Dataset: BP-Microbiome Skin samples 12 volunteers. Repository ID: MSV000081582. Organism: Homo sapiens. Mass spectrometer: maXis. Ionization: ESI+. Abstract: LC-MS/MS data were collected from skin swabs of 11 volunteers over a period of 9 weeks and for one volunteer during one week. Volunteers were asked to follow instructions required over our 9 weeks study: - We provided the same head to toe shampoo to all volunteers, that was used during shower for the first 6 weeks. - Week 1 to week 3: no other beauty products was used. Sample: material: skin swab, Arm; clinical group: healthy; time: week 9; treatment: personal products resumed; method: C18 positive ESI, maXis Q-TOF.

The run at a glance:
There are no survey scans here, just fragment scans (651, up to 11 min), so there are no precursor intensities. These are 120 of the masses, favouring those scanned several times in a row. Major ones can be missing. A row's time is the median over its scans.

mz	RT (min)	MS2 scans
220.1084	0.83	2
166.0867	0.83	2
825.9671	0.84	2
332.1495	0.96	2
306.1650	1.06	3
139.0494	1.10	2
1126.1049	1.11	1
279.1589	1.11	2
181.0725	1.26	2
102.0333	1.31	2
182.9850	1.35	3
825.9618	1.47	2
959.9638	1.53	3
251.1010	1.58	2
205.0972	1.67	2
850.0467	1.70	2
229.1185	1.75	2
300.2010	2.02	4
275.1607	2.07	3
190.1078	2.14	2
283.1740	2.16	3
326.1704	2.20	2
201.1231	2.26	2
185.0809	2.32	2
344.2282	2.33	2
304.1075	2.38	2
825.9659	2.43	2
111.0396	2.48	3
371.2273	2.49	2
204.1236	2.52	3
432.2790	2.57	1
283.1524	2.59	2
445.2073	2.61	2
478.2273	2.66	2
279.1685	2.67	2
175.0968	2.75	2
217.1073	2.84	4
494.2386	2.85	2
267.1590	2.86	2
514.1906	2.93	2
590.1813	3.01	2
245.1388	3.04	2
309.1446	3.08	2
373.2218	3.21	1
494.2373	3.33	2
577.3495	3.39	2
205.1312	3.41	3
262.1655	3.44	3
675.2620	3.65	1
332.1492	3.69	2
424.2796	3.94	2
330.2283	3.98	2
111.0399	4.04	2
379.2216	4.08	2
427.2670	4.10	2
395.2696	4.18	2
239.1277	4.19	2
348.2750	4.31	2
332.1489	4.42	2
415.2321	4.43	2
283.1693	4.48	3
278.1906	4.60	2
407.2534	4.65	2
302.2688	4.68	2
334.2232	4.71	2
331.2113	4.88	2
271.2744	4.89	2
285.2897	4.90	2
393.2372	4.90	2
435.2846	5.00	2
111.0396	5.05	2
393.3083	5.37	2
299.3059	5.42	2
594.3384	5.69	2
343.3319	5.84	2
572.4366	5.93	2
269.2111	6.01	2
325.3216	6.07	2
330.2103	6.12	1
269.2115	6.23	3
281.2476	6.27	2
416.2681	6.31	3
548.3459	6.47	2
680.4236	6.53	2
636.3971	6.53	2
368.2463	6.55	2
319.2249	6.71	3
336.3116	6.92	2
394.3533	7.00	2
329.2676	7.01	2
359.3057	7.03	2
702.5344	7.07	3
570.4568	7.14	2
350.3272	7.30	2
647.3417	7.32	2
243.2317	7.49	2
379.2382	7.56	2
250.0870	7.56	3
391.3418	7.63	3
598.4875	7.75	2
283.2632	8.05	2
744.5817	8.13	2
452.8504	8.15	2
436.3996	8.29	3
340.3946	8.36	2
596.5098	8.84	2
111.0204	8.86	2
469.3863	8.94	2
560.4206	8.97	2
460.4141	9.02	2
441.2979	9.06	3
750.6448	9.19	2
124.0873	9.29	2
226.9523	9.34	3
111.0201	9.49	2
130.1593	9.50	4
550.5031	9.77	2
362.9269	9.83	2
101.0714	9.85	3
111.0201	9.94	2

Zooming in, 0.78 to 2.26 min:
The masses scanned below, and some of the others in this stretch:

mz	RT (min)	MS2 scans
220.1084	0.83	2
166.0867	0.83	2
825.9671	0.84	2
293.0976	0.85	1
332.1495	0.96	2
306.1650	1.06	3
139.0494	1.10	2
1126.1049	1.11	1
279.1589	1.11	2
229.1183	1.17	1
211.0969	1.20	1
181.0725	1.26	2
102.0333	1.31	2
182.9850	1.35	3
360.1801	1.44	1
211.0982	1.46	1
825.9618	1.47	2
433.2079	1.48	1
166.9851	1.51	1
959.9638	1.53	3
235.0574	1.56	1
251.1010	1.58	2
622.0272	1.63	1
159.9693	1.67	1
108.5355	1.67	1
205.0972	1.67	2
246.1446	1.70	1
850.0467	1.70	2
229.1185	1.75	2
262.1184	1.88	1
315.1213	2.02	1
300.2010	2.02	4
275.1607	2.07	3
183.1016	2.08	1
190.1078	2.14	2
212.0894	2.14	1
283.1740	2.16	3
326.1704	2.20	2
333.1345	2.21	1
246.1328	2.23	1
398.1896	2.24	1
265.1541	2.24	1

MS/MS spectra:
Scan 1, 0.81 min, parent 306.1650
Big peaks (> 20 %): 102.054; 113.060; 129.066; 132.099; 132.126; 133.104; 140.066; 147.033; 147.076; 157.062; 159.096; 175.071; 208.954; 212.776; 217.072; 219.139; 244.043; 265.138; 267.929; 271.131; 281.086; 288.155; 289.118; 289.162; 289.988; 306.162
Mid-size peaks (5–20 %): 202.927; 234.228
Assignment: Mass differences fit H2O to 288.155. Small ions: 102.054 C4H8NO2+.

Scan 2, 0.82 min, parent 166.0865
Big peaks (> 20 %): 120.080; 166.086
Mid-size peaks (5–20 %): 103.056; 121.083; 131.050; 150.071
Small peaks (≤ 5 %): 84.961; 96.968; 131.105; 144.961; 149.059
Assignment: Likely Phenylalanine, NC(Cc1ccccc1)C(=O)O (C9H11NO2, [M+H]+). Class: Carboxylic acids and derivatives. A better scan would help confirm this.
Assigned peaks:
- 120.080 C8H10N+ phenylalanine immonium
- 131.050 C9H7O+ (loss of H2O + NH3)
- 166.086 precursor
Structure candidates for C9H11NO2 [M+H]+, most likely first:
- Phenylalanine, NC(Cc1ccccc1)C(=O)O, p=0.82
- something else, p=0.18

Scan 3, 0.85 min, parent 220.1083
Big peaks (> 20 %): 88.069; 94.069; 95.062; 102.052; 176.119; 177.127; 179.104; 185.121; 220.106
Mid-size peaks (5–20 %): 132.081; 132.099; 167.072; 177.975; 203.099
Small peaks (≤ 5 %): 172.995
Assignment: Best ion formula, uncertain: C11H14N3O2+. This spectrum alone may not be enough to confirm it.

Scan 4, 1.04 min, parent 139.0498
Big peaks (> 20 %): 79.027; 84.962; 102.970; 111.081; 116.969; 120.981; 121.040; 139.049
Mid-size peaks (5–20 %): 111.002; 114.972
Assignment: Ion formula C6H7N2O2+; adduct and structure open. A better scan would help confirm this. Some main peaks are unassigned, so the spectrum may be mixed.

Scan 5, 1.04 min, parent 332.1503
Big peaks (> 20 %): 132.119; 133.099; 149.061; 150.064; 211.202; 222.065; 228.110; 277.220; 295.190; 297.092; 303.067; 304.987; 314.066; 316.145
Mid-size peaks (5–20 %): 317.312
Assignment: Ion formula C18H22NO5+; adduct and structure open. A better scan would help confirm this. Some main peaks are unassigned, so the spectrum may be mixed.

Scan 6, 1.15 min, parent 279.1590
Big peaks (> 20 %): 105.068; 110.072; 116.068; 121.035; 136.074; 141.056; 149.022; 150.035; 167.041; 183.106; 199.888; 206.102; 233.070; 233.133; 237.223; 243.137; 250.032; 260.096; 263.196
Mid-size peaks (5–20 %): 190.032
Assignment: Best ion formula, uncertain: C16H23O4+. Some main peaks are unassigned, so the spectrum may be mixed.

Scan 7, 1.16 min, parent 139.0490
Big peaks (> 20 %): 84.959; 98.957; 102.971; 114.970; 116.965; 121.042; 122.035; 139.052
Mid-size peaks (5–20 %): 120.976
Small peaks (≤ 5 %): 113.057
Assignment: Ion formula C6H7N2O2+; adduct and structure open. A better scan would help confirm this. Some main peaks are unassigned, so the spectrum may be mixed.

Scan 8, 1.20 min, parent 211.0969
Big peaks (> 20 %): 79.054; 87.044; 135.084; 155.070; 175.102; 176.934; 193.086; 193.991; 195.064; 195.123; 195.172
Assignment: Best ion formula, uncertain: C11H15O4+.

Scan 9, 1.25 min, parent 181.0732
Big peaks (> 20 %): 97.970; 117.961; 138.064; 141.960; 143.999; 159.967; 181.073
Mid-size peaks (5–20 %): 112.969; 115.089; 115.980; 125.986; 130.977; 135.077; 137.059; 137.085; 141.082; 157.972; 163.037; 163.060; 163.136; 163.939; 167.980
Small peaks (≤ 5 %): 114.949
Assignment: Likely inorganic or metal-containing ion. A better scan would help confirm this.

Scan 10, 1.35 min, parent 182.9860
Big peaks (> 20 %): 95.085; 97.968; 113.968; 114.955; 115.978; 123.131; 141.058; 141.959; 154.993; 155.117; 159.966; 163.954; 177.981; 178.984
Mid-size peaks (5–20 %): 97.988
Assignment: Likely inorganic or metal-containing ion. A better scan would help confirm this.

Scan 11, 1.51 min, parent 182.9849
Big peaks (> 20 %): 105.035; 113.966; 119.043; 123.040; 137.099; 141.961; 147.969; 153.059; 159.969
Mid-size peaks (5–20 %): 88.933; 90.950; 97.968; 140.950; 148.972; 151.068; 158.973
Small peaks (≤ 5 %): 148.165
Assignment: Likely inorganic or metal-containing ion. A better scan would help confirm this.

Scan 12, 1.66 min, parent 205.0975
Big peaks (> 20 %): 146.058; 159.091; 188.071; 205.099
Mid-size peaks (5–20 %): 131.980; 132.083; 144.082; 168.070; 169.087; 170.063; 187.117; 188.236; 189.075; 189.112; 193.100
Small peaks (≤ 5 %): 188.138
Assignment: Ion formula C11H13N2O2+; adduct and structure open. A better scan would help confirm this.

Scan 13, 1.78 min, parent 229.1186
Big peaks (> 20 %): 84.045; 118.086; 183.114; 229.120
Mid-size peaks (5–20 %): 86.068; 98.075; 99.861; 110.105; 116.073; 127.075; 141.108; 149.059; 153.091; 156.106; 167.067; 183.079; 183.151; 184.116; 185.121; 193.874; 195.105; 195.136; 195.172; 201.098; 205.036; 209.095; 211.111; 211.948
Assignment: Ion C10H17N2O4+, likely [M+H]+ of C10H16N2O4; structure open. Class: Carboxylic acids and derivatives.
Assigned peaks:
- 84.045 C4H6NO+ (loss of C6H11NO3)
- 118.086 C5H12NO2+ (loss of C5H5NO2)
- 127.075 C7H11O2+ (loss of C3H6N2O2)
- 149.059 C9H9O2+
- 153.091 C9H13O2+ (loss of CH4N2O2)
- 183.114 C9H15N2O2+ (loss of CH2O2)
- 229.120 precursor
Structure candidates for C10H16N2O4 [M+H]+, most likely first:
- Pyroglutamylvaline, CC(C)C(NC(=O)C1CCC(=O)N1)C(=O)O, p=0.40
- something else, p=0.60

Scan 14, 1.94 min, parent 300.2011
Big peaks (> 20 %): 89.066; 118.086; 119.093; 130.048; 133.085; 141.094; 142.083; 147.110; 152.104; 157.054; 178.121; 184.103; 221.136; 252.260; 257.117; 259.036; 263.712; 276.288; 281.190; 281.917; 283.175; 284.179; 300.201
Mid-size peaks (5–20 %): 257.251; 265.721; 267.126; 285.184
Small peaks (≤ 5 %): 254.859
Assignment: Ion formula C12H30NO7+; adduct and structure open. A better scan would help confirm this. Some main peaks are unassigned, so the spectrum may be mixed.

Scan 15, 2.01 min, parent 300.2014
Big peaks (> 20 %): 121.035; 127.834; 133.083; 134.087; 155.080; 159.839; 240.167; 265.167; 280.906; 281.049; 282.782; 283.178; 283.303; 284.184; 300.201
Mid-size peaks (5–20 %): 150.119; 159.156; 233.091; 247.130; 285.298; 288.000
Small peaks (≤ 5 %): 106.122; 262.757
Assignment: Ion formula C12H30NO7+; adduct and structure open. A better scan would help confirm this. Some main peaks are unassigned, so the spectrum may be mixed.

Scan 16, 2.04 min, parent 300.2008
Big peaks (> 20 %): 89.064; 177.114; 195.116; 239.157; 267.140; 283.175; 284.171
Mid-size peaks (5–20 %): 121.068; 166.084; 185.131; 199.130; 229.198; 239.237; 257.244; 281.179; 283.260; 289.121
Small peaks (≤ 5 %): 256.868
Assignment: Ion formula C12H30NO7+; adduct and structure open. A better scan would help confirm this. Some main peaks are unassigned, so the spectrum may be mixed.

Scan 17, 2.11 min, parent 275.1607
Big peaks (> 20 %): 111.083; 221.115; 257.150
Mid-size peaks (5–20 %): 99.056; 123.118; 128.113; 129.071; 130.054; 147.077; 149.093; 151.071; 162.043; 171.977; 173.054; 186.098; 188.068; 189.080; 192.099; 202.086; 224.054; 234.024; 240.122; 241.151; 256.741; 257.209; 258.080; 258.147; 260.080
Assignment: Best ion formula, uncertain: C12H23N2O5+. A better scan would help confirm this.
Assigned peaks:
- 99.056 C4H7N2O+ (loss of C8H16O4)
- 123.118 C9H15+ (loss of C3H8N2O5)
- 129.071 C10H9+
- 147.077 C5H11N2O3+ (loss of C7H12O2)
- 149.093 C5H13N2O3+ (loss of C7H10O2)
- 151.071 C4H11N2O4+ (loss of C8H12O)
- 221.115 C8H17N2O5+ (loss of C4H6)
- 240.122 C12H18NO4+ (loss of H2O + NH3)
- 257.150 C12H21N2O4+ (loss of H2O)
Structure candidates, most likely first:
- 2-[[(E)-hept-2-enoyl]amino]pentanedioic acid, CCCCC=CC(=O)NC(CCC(=O)O)C(=O)O as [M+NH4]+, p=0.11
- N(2)-(3-hydroxy-3-methylhexanoyl)-glutamine, CCCC(C)(O)CC(=O)NC(CCC(N)=O)C(=O)O as [M+H]+, p=0.06
- something else, p=0.83

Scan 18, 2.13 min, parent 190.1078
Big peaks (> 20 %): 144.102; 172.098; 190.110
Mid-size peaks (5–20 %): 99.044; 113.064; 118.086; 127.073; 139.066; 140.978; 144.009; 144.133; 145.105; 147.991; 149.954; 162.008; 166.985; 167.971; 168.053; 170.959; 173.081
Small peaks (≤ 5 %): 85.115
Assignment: Ion formula C8H16NO4+; adduct and structure open. Class: Carboxylic acids and derivatives. A better scan would help confirm this.
Assigned peaks:
- 99.044 C5H7O2+ (loss of C3H9NO2)
- 118.086 C5H12NO2+ (loss of C3H4O2)
- 144.102 C7H14NO2+ (loss of CH2O2)
- 172.098 C8H14NO3+ (loss of H2O)
- 173.081 C8H13O4+ (loss of NH3)

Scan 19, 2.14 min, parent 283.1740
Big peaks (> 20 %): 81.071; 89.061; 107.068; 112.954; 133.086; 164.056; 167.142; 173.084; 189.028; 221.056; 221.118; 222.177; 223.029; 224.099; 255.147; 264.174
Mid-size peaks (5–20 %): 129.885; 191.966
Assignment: Mass differences fit C3H9N to 224.099. Small ions: 89.061 C4H9O2+, 81.071 C6H9+. Often a marker: 89.061 (polyethylene glycol unit); isomers are possible.

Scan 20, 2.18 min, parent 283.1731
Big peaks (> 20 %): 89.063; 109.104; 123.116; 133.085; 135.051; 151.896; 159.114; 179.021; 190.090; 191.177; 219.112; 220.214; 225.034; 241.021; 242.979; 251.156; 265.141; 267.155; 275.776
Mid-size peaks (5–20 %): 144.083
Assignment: Ion formula C12H27O7+; adduct and structure open. A better scan would help confirm this. Some main peaks are unassigned, so the spectrum may be mixed.

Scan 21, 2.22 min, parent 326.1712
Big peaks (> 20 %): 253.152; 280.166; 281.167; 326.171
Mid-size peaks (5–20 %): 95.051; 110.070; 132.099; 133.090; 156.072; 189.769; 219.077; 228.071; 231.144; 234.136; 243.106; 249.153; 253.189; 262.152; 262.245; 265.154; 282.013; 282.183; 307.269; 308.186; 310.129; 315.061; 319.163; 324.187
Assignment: Best ion formula, uncertain: C15H24N3O5+. A better scan would help confirm this.

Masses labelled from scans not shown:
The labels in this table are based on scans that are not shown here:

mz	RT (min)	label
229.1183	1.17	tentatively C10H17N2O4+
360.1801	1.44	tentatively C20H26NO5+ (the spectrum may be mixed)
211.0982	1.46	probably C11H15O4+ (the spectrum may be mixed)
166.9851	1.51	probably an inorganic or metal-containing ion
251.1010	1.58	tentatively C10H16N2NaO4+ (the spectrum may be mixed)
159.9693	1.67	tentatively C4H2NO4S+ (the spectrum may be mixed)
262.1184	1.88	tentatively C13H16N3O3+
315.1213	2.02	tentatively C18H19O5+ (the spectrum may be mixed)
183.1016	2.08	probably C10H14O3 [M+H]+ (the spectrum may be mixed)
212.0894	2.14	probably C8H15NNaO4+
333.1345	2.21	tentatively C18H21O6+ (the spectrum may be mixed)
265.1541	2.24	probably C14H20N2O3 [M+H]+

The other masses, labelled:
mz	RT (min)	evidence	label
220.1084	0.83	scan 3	tentatively C11H14N3O2+
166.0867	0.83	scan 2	likely Phenylalanine, C9H11NO2 [M+H]+
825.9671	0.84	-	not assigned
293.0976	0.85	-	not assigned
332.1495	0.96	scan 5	probably C18H22NO5+ (the spectrum may be mixed)
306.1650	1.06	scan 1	not assigned
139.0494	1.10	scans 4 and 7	probably C6H7N2O2+ (the spectrum may be mixed)
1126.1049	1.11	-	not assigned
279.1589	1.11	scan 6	tentatively C16H23O4+ (the spectrum may be mixed)
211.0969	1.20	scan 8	tentatively C11H15O4+
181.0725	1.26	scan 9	probably an inorganic or metal-containing ion
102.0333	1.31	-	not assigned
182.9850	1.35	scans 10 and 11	probably an inorganic or metal-containing ion
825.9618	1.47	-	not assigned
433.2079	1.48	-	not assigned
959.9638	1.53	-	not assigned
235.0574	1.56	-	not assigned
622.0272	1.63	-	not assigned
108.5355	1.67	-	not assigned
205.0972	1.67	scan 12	probably C11H13N2O2+
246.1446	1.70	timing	probably [M+NH4]+ of the molecule that gives 229.1185 (C10H16N2O4)
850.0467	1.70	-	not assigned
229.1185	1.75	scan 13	probably C10H16N2O4 [M+H]+
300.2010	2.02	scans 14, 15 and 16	probably C12H30NO7+ (the spectrum may be mixed), in a PEG-type series, so probably a contaminant
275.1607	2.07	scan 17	tentatively C12H23N2O5+
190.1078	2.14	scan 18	probably C8H16NO4+
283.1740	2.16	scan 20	probably C12H27O7+ (the spectrum may be mixed), in a PEG-type series, so probably a contaminant
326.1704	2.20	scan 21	tentatively C15H24N3O5+
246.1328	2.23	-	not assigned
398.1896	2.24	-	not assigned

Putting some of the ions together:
- At 1.75 min, 2 masses probably come from one molecule, C10H16N2O4: 229.1185 [M+H]+ and 246.1446 [M+NH4]+.